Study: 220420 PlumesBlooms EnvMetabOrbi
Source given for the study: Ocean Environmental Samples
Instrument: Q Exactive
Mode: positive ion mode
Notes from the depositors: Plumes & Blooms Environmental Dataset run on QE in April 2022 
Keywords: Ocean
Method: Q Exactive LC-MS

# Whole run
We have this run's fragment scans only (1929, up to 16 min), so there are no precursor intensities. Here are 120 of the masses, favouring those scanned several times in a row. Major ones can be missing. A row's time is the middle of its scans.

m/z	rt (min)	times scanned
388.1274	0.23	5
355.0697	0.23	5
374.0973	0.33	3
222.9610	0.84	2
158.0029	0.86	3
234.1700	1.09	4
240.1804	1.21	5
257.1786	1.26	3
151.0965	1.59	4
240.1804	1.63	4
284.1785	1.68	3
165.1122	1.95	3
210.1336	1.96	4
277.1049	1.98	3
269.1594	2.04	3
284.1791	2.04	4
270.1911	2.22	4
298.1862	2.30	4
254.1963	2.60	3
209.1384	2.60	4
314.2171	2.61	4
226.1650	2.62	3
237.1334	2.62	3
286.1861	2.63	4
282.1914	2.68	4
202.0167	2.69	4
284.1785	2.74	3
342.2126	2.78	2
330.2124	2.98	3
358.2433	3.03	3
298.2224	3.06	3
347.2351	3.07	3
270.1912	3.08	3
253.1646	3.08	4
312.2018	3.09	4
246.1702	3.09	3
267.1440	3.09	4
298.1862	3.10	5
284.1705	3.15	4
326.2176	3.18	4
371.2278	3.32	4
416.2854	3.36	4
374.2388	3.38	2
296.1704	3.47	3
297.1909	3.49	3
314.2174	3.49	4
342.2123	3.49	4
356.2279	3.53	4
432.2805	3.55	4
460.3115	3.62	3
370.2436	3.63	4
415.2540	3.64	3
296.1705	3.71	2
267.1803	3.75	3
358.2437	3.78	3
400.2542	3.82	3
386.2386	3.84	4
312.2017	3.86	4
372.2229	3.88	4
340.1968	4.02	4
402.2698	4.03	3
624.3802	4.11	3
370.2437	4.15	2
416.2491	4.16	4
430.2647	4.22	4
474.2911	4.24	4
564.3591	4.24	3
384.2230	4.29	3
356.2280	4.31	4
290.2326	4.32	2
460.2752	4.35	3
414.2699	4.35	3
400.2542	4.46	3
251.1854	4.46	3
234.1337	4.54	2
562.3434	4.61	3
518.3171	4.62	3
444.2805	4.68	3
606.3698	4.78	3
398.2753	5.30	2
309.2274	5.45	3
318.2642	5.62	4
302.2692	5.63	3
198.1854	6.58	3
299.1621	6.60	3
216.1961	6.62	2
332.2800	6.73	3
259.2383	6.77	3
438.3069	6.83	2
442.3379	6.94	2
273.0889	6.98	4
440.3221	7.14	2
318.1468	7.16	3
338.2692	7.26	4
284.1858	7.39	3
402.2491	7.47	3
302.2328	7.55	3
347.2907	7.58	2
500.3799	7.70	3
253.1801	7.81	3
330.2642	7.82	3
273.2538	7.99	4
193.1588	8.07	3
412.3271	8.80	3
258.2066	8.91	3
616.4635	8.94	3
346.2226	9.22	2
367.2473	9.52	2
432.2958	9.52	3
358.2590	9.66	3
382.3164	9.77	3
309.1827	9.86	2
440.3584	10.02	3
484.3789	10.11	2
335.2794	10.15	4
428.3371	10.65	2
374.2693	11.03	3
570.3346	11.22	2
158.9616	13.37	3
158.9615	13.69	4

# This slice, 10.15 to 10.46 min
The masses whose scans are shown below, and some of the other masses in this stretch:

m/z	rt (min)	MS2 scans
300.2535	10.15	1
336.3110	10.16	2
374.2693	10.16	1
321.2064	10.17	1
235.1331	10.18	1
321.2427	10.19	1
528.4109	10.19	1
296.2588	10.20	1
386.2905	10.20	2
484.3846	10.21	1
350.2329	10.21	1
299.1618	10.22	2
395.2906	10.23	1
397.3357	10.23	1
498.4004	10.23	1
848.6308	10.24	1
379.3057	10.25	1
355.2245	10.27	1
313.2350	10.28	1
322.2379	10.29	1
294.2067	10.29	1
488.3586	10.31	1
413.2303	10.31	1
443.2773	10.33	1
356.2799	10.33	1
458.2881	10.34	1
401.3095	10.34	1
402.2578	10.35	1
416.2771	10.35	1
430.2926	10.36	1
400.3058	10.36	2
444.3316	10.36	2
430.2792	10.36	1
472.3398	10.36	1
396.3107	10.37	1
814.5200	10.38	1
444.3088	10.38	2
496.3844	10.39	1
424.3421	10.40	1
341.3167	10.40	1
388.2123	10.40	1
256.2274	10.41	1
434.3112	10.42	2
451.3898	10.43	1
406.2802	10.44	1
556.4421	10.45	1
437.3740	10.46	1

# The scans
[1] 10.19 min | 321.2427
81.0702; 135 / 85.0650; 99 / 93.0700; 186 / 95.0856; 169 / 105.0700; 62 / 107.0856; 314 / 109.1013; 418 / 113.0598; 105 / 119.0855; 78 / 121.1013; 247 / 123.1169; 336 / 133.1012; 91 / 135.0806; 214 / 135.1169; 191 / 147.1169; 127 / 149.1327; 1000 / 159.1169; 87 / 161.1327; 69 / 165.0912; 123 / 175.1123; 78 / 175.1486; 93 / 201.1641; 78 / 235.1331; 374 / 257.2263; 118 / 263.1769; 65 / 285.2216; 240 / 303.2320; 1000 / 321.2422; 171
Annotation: Ion C20H33O3+, likely [M+H]+ of C20H32O3; structure open. (p = 0.82). Class: Prenol lipids.
Annotated peaks:
  m/z 321.2422 C20H33O3+ precursor
  m/z 303.2320 C20H31O2+ (H2O lost)
  m/z 285.2216 C20H29O+ (2 H2O lost)
  m/z 257.2263 C19H29+ (CH2O2 + H2O lost)
  m/z 235.1331 C14H19O3+ (C6H14 lost)
  m/z 201.1641 C15H21+
  m/z 175.1486 C13H19+
  m/z 175.1123 C12H15O+
  m/z 165.0912 C10H13O2+
  m/z 161.1327 C12H17+
  m/z 159.1169 C12H15+
  m/z 149.1327 C11H17+
  m/z 147.1169 C11H15+
  m/z 135.1169 C10H15+
  m/z 135.0806 C9H11O+
  m/z 123.1169 C9H15+
  m/z 121.1013 C9H13+
  m/z 119.0855 C9H11+
  m/z 113.0598 C6H9O2+
  m/z 109.1013 C8H13+
  m/z 107.0856 C8H11+
  m/z 105.0700 C8H9+
  m/z 95.0856 C7H11+
  m/z 93.0700 C7H9+
  m/z 85.0650 C5H9O+
  m/z 81.0702 C6H9+

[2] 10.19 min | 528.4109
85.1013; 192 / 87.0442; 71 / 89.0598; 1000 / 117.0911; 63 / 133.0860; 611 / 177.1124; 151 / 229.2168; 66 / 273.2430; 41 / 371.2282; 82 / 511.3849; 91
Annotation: Ion C26H58NO9+, likely [M+NH4]+ of C26H54O9; structure open. (p = 1.00). Class: Organooxygen compounds.
Possible structures for C26H54O9 [M+NH4]+ (probability):
  CCCCCCCCCCOCCOCCOCCOCCOCCOCCOCCOCCO: 0.46
  CC(C)CCCCCCCOCCOCCOCCOCCOCCOCCOCCOCCO: 0.05
  something else: 0.49
Annotated peaks:
  m/z 511.3849 C26H55O9+ (NH3 lost)
  m/z 371.2282 C16H35O9+
  m/z 273.2430 C16H33O3+
  m/z 229.2168 C14H29O2+
  m/z 177.1124 C8H17O4+
  m/z 117.0911 C6H13O2+
  m/z 89.0598 C4H9O2+
  m/z 87.0442 C4H7O2+
  m/z 85.1013 C6H13+

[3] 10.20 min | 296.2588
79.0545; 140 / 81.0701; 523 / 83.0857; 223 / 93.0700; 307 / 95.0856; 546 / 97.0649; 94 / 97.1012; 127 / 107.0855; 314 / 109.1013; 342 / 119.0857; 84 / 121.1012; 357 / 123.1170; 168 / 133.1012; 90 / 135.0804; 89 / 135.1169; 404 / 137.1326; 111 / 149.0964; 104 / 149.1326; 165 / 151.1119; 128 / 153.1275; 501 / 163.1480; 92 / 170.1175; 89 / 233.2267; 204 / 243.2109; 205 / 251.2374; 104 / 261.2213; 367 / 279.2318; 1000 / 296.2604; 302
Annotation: Ion formula C18H34NO2+; adduct and structure open. (p = 1.00).
Annotated peaks:
  m/z 296.2604 C18H34NO2+ precursor
  m/z 279.2318 C18H31O2+ (NH3 lost)
  m/z 261.2213 C18H29O+ (H2O + NH3 lost)
  m/z 251.2374 C17H31O+ (CH3NO lost)
  m/z 243.2109 C18H27+ (2 H2O + NH3 lost)
  m/z 233.2267 C17H29+ (CH5NO2 lost)
  m/z 170.1175 C9H16NO2+
  m/z 163.1480 C12H19+
  m/z 153.1275 C10H17O+
  m/z 151.1119 C10H15O+
  m/z 149.1326 C11H17+
  m/z 149.0964 C10H13O+
  m/z 137.1326 C10H17+
  m/z 135.1169 C10H15+
  m/z 135.0804 C9H11O+
  m/z 123.1170 C9H15+
  m/z 121.1012 C9H13+
  m/z 119.0857 C9H11+
  m/z 109.1013 C8H13+
  m/z 107.0855 C8H11+
  m/z 97.1012 C7H13+
  m/z 97.0649 C6H9O+
  m/z 95.0856 C7H11+
  m/z 93.0700 C7H9+
  m/z 83.0857 C6H11+
  m/z 81.0701 C6H9+
  m/z 79.0545 C6H7+

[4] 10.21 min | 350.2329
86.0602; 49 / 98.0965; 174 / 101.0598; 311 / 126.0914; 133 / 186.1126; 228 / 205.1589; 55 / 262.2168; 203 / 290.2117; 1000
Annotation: Ion formula C20H32NO4+; adduct and structure open. (p = 0.99). Class: Benzene and substituted derivatives.
Annotated peaks:
  m/z 290.2117 C18H28NO2+ (C2H4O2 lost)
  m/z 262.2168 C17H28NO+ (C3H4O3 lost)
  m/z 205.1589 C14H21O+
  m/z 186.1126 C9H16NO3+
  m/z 126.0914 C7H12NO+
  m/z 101.0598 C5H9O2+
  m/z 98.0965 C6H12N+
  m/z 86.0602 C4H8NO+

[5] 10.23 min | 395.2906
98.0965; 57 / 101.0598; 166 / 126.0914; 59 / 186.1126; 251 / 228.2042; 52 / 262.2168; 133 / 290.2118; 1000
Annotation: Ion formula probably C22H39N2O4+. (p = 0.83).
Possible structures for C22H38N2O4 [M+H]+ (probability):
  C=C1CCCC2(C)CC3OC(=O)C(CNCCCN(CCO)CCO)C3CC12: 0.38
  something else: 0.62
Annotated peaks:
  m/z 290.2118 C18H28NO2+
  m/z 262.2168 C17H28NO+
  m/z 186.1126 C9H16NO3+
  m/z 126.0914 C7H12NO+
  m/z 101.0598 C5H9O2+
  m/z 98.0965 C6H12N+

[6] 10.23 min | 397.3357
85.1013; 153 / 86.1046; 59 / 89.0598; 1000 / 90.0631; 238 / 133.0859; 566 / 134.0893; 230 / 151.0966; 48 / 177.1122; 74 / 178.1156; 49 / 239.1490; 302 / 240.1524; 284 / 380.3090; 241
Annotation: Losses from the precursor: NH3 to 380.3090. Small ions: 89.0598 C4H9O2+, 85.1013 C6H13+.

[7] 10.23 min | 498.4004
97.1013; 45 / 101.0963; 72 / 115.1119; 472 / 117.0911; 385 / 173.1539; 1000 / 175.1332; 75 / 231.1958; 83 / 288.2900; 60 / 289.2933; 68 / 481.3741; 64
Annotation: Ion C25H56NO8+, likely [M+NH4]+ of C25H52O8; structure open. (p = 0.97). Class: Organooxygen compounds.
Annotated peaks:
  m/z 481.3741 C25H53O8+ (NH3 lost)
  m/z 288.2900 C17H38NO2+
  m/z 231.1958 C13H27O3+
  m/z 175.1332 C9H19O3+
  m/z 173.1539 C10H21O2+
  m/z 117.0911 C6H13O2+
  m/z 115.1119 C7H15O+
  m/z 101.0963 C6H13O+
  m/z 97.1013 C7H13+

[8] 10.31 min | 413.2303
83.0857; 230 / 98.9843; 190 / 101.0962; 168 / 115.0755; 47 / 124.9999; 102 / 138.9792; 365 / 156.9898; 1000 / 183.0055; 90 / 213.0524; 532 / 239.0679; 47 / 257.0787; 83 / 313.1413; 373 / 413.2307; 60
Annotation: Ion C18H38O8P+, likely [M+H]+ of C18H37O8P; structure open. (p = 0.95).
Possible structures for C18H37O8P [M+H]+ (probability):
  CCCCOCCOP(=O)(OCCOCCCC)OCC(=O)OCCCC (in silico): 0.17
  something else: 0.83
Annotated peaks:
  m/z 413.2307 C18H38O8P+ precursor
  m/z 313.1413 C12H26O7P+
  m/z 257.0787 C8H18O7P+
  m/z 239.0679 C8H16O6P+
  m/z 213.0524 C6H14O6P+
  m/z 183.0055 C4H8O6P+
  m/z 156.9898 C2H6O6P+
  m/z 138.9792 C2H4O5P+
  m/z 124.9999 C2H6O4P+
  m/z 115.0755 C6H11O2+
  m/z 101.0962 C6H13O+
  m/z 98.9843 H4O4P+
  m/z 83.0857 C6H11+

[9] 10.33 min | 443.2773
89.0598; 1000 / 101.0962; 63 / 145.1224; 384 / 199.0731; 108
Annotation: Ion C20H44O8P+, likely [M+H]+ of C20H43O8P; structure open. (p = 0.97). Class: Organic phosphoric acids and derivatives.
Possible structures for C20H43O8P [M+H]+ (probability):
  CCCCOCCOCCOP(=O)(OCCOCCCC)OCCOCCCC (in silico): 0.09
  CCCCOCCOCCOP(=O)(OCCCC)OCCOCCOCCCC (in silico): 0.08
  something else: 0.83
Annotated peaks:
  m/z 199.0731 C6H16O5P+
  m/z 145.1224 C8H17O2+
  m/z 101.0962 C6H13O+
  m/z 89.0598 C4H9O2+

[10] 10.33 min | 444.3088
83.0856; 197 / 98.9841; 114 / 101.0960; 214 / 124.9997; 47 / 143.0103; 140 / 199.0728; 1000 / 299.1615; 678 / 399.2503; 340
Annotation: Ion C20H47NO7P+, likely [M+NH4]+ of C20H43O7P; structure open. (p = 0.85).
Possible structures for C20H43O7P [M+NH4]+ (probability):
  CCCCCCOCCOP(=O)(OCCOCCCC)OCCOCCCC (in silico): 0.10
  something else: 0.90
Annotated peaks:
  m/z 399.2503 C18H40O7P+ (C2H7N lost)
  m/z 299.1615 C12H28O6P+
  m/z 199.0728 C6H16O5P+
  m/z 143.0103 C2H8O5P+
  m/z 124.9997 C2H6O4P+
  m/z 101.0960 C6H13O+
  m/z 98.9841 H4O4P+
  m/z 83.0856 C6H11+

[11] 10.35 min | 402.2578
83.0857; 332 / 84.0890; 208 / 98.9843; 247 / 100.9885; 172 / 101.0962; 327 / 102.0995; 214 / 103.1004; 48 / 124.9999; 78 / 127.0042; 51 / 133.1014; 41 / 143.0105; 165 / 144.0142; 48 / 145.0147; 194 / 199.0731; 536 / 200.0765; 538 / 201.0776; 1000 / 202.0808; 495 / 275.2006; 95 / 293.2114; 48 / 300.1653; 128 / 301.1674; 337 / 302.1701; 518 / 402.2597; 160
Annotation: Small ions: 101.0962 C6H13O+, 83.0857 C6H11+.

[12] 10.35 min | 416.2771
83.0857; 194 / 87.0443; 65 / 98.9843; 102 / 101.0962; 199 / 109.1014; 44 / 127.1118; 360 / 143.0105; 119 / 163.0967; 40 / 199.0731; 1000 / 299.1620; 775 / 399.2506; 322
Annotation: [M+NH4]+ of C18H39O7P, probably Tri(butoxyethyl)phosphate, CCCCOCCOP(=O)(OCCOCCCC)OCCOCCCC. (p = 0.77). Class: Organic phosphoric acids and derivatives.
Possible structures for C18H39O7P [M+NH4]+ (probability):
  Tri(butoxyethyl)phosphate, CCCCOCCOP(=O)(OCCOCCCC)OCCOCCCC: 0.77
  tris[2-(2-methylpropoxy)ethyl] phosphate, CC(C)COCCOP(=O)(OCCOCC(C)C)OCCOCC(C)C: 0.08
  something else: 0.15
Annotated peaks:
  m/z 399.2506 C18H40O7P+ (NH3 lost)
  m/z 299.1620 C12H28O6P+ (piece *OP(=O)(OCCOCCCC)OCCOCCCC)
  m/z 199.0731 C6H16O5P+
  m/z 163.0967 C7H15O4+
  m/z 143.0105 C2H8O5P+
  m/z 127.1118 C8H15O+
  m/z 109.1014 C8H13+
  m/z 101.0962 C6H13O+ (piece *CCOCCCC)
  m/z 98.9843 H4O4P+
  m/z 87.0443 C4H7O2+
  m/z 83.0857 C6H11+

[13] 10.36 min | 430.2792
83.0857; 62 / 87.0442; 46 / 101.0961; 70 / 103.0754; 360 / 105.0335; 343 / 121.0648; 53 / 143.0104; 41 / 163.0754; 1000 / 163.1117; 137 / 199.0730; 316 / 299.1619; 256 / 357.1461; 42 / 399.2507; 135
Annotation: Small ions: 163.1117 C11H15O+, 121.0648 C8H9O+, 103.0754 C5H11O2+, 101.0961 C6H13O+, 83.0857 C6H11+.

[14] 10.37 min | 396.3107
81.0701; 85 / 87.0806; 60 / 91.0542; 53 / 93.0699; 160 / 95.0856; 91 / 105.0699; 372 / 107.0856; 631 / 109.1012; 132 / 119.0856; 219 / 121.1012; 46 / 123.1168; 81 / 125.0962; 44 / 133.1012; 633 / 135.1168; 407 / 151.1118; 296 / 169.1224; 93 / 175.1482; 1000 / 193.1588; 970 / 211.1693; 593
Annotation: Ion formula C23H42NO4+; adduct and structure open. (p = 1.00).
Annotated peaks:
  m/z 211.1693 C13H23O2+
  m/z 193.1588 C13H21O+
  m/z 175.1482 C13H19+
  m/z 169.1224 C10H17O2+
  m/z 151.1118 C10H15O+
  m/z 135.1168 C10H15+
  m/z 125.0962 C8H13O+
  m/z 123.1168 C9H15+
  m/z 121.1012 C9H13+
  m/z 119.0856 C9H11+
  m/z 109.1012 C8H13+
  m/z 107.0856 C8H11+
  m/z 105.0699 C8H9+
  m/z 95.0856 C7H11+
  m/z 93.0699 C7H9+
  m/z 91.0542 C7H7+
  m/z 87.0806 C5H11O+
  m/z 81.0701 C6H9+

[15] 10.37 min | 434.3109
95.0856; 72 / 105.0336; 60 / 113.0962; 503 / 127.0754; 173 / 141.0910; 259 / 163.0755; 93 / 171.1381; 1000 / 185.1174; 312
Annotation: Ion C22H44NO7+, likely [M+NH4]+ of C22H40O7; structure open. (p = 0.98).
Annotated peaks:
  m/z 185.1174 C10H17O3+
  m/z 171.1381 C10H19O2+
  m/z 163.0755 C10H11O2+
  m/z 141.0910 C8H13O2+
  m/z 127.0754 C7H11O2+
  m/z 113.0962 C7H13O+
  m/z 105.0336 C7H5O+
  m/z 95.0856 C7H11+

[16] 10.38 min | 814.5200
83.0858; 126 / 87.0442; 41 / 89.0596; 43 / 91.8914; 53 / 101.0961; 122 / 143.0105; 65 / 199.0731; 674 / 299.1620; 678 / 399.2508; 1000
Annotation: Comes out with scan 12, and together they fit one molecule, C18H39O7P, as [M+NH4]+ there and [2M+NH4]+ here. Tentatively Tri(butoxyethyl)phosphate, CCCCOCCOP(=O)(OCCOCCCC)OCCOCCCC (C18H39O7P, [2M+NH4]+). (p = 0.69). Class: Organic phosphoric acids and derivatives. Another ion of the same compound would help confirm this.
Annotated peaks:
  m/z 399.2508 C18H40O7P+
  m/z 299.1620 C12H28O6P+
  m/z 199.0731 C6H16O5P+
  m/z 143.0105 C2H8O5P+
  m/z 101.0961 C6H13O+
  m/z 89.0596 C4H9O2+
  m/z 87.0442 C4H7O2+
  m/z 83.0858 C6H11+

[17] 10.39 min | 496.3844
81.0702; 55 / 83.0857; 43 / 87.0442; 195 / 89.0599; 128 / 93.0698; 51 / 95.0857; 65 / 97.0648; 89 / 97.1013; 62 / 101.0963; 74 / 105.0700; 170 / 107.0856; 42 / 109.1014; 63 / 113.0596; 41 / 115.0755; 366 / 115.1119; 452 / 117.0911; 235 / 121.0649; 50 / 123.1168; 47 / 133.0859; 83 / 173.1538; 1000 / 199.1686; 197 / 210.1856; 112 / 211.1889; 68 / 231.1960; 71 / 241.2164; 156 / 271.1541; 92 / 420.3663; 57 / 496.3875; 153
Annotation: Ion formula probably C25H54NO8+. The call may need more than this one scan. (p = 0.67).
Annotated peaks:
  m/z 496.3875 C25H54NO8+ precursor
  m/z 271.1541 C14H23O5+
  m/z 241.2164 C15H29O2+
  m/z 231.1960 C13H27O3+
  m/z 210.1856 C13H24NO+
  m/z 199.1686 C12H23O2+
  m/z 173.1538 C10H21O2+
  m/z 123.1168 C9H15+
  m/z 121.0649 C8H9O+
  m/z 117.0911 C6H13O2+
  m/z 115.1119 C7H15O+
  m/z 115.0755 C6H11O2+
  m/z 113.0596 C6H9O2+
  m/z 109.1014 C8H13+
  m/z 107.0856 C8H11+
  m/z 105.0700 C8H9+
  m/z 101.0963 C6H13O+
  m/z 97.1013 C7H13+
  m/z 97.0648 C6H9O+
  m/z 95.0857 C7H11+
  m/z 93.0698 C7H9+
  m/z 89.0599 C4H9O2+
  m/z 87.0442 C4H7O2+
  m/z 83.0857 C6H11+
  m/z 81.0702 C6H9+

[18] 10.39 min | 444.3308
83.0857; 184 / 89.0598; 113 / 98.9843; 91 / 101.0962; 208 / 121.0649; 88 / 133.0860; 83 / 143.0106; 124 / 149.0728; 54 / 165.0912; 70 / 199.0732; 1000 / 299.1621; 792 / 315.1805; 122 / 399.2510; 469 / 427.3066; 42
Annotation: Ion C24H46NO6+, likely [M+NH4]+ of C24H42O6; structure open. Much of the strong signal is not assigned to this ion.

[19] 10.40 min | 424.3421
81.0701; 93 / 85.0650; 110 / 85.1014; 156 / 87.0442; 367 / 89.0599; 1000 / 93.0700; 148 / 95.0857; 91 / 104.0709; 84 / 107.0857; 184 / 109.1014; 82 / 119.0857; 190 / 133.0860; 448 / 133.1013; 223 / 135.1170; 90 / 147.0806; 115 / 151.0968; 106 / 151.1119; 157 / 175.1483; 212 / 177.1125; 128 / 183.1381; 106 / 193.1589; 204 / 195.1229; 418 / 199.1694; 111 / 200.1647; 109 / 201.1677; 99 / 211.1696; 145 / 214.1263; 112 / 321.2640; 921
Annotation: Small ions: 151.1119 C10H15O+, 151.0968 C6H15O4+, 135.1170 C10H15+, 119.0857 C9H11+, 109.1014 C8H13+, 107.0857 C8H11+, 104.0709 C4H10NO2+, 95.0857 C7H11+, 93.0700 C7H9+, 89.0599 C4H9O2+, 87.0442 C4H7O2+, 85.1014 C6H13+, 85.0650 C5H9O+, 81.0701 C6H9+.

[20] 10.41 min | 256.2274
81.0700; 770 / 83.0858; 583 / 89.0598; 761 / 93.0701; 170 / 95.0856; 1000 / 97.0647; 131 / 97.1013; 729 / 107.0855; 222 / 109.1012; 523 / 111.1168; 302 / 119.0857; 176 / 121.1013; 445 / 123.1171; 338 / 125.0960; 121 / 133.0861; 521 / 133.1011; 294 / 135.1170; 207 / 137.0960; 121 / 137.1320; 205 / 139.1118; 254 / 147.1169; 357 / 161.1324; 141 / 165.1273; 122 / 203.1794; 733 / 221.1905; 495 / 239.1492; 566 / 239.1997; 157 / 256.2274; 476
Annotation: Ion formula C15H30NO2+; adduct and structure open. (p = 0.99).
Annotated peaks:
  m/z 256.2274 C15H30NO2+ precursor
  m/z 221.1905 C15H25O+ (H2O + NH3 lost)
  m/z 203.1794 C15H23+ (2 H2O + NH3 lost)
  m/z 161.1324 C12H17+
  m/z 139.1118 C9H15O+
  m/z 137.1320 C10H17+
  m/z 137.0960 C9H13O+
  m/z 135.1170 C10H15+
  m/z 125.0960 C8H13O+
  m/z 123.1171 C9H15+
  m/z 121.1013 C9H13+
  m/z 119.0857 C9H11+
  m/z 111.1168 C8H15+
  m/z 109.1012 C8H13+
  m/z 107.0855 C8H11+
  m/z 97.1013 C7H13+
  m/z 97.0647 C6H9O+
  m/z 95.0856 C7H11+
  m/z 93.0701 C7H9+
  m/z 83.0858 C6H11+
  m/z 81.0700 C6H9+

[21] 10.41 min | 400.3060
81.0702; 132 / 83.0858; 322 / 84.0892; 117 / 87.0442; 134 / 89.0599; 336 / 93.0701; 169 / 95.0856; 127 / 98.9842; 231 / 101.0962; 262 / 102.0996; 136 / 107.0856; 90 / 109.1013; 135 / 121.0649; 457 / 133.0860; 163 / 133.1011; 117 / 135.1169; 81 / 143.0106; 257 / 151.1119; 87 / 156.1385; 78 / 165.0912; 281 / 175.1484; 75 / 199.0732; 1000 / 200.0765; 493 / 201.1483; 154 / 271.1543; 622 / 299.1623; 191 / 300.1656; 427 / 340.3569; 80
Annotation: Ion C22H42NO5+, likely [M+NH4]+ of C22H38O5; structure open. (p = 0.96). Class: Benzene and substituted derivatives.
Possible structures for C22H38O5 [M+NH4]+ (probability):
  Triton X-45(n=4), CC(C)(C)CC(C)(C)c1ccc(OCCOCCOCCOCCO)cc1: 0.44
  something else: 0.56
Annotated peaks:
  m/z 271.1543 C14H23O5+
  m/z 201.1483 C11H21O3+
  m/z 175.1484 C13H19+
  m/z 165.0912 C10H13O2+
  m/z 156.1385 C9H18NO+
  m/z 151.1119 C10H15O+
  m/z 135.1169 C10H15+
  m/z 121.0649 C8H9O+
  m/z 109.1013 C8H13+
  m/z 107.0856 C8H11+
  m/z 101.0962 C6H13O+
  m/z 95.0856 C7H11+
  m/z 93.0701 C7H9+
  m/z 87.0442 C4H7O2+
  m/z 83.0858 C6H11+
  m/z 81.0702 C6H9+

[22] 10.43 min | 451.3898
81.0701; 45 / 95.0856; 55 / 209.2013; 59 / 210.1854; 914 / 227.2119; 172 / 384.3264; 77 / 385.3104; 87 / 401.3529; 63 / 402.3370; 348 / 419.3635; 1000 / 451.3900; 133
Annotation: Ion formula C27H51N2O3+; adduct and structure open. (p = 0.97).
Annotated peaks:
  m/z 451.3900 C27H51N2O3+ precursor
  m/z 419.3635 C26H47N2O2+ (CH4O lost)
  m/z 402.3370 C26H44NO2+
  m/z 401.3529 C26H45N2O+
  m/z 384.3264 C26H42NO+
  m/z 227.2119 C13H27N2O+
  m/z 210.1854 C13H24NO+
  m/z 209.2013 C13H25N2+
  m/z 95.0856 C7H11+
  m/z 81.0701 C6H9+

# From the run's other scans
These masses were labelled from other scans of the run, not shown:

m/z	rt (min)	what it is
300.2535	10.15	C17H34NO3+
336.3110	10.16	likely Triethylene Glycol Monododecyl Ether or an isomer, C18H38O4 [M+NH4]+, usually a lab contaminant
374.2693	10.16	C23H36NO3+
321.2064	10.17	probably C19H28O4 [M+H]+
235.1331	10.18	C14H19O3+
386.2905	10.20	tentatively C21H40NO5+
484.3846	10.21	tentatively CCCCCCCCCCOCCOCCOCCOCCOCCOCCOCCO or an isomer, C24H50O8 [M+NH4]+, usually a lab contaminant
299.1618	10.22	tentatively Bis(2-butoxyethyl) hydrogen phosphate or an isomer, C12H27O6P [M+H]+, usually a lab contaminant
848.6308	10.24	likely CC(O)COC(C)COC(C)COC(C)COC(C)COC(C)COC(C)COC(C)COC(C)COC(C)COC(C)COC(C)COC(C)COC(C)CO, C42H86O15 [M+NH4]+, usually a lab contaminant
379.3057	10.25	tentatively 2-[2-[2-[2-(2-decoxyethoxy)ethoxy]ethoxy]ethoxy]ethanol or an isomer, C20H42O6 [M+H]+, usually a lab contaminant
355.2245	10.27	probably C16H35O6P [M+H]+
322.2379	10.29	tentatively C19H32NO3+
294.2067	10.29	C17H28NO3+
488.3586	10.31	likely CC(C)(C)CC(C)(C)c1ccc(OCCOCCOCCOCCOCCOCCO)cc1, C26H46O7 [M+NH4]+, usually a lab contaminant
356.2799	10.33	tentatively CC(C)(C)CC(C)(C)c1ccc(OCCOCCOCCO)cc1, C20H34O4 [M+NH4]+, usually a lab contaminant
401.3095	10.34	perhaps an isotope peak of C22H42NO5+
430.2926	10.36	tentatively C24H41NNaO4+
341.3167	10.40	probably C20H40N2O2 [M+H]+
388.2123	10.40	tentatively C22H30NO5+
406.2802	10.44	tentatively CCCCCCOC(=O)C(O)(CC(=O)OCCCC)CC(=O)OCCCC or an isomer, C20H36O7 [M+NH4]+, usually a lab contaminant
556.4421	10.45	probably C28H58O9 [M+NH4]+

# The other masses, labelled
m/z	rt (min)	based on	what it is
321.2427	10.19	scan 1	probably C20H32O3 [M+H]+
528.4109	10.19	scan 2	probably C26H54O9 [M+NH4]+, in a PEG-type series, so probably a contaminant
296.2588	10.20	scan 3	C18H34NO2+
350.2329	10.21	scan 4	C20H32NO4+
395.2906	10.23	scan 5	tentatively C22H39N2O4+
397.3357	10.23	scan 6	unassigned
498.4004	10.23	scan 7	probably C25H52O8 [M+NH4]+
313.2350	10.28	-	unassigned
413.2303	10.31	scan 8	probably C18H37O8P [M+H]+
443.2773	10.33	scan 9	probably C20H43O8P [M+H]+
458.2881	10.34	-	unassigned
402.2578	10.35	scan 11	unassigned
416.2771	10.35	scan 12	likely Tri(butoxyethyl)phosphate, C18H39O7P [M+NH4]+, usually a lab contaminant
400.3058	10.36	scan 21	probably C22H38O5 [M+NH4]+
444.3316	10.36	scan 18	probably C24H42O6 [M+NH4]+ (the spectrum may be mixed)
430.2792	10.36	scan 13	unassigned
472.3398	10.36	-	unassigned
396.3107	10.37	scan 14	C23H42NO4+
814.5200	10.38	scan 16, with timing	probably [2M+NH4]+ of the molecule that gives 416.2771 (likely Tri(butoxyethyl)phosphate), usually a lab contaminant
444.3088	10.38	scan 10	probably C20H43O7P [M+NH4]+
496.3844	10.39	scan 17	tentatively C25H54NO8+
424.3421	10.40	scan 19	unassigned
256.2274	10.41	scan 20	C15H30NO2+
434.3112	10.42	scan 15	probably C22H40O7 [M+NH4]+
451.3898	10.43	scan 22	C27H51N2O3+
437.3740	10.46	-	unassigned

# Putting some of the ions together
- At 10.35 min, 2 masses probably come from one molecule, likely Tri(butoxyethyl)phosphate (C18H39O7P), usually a lab contaminant: 416.2771 [M+NH4]+ and 814.5200 [2M+NH4]+.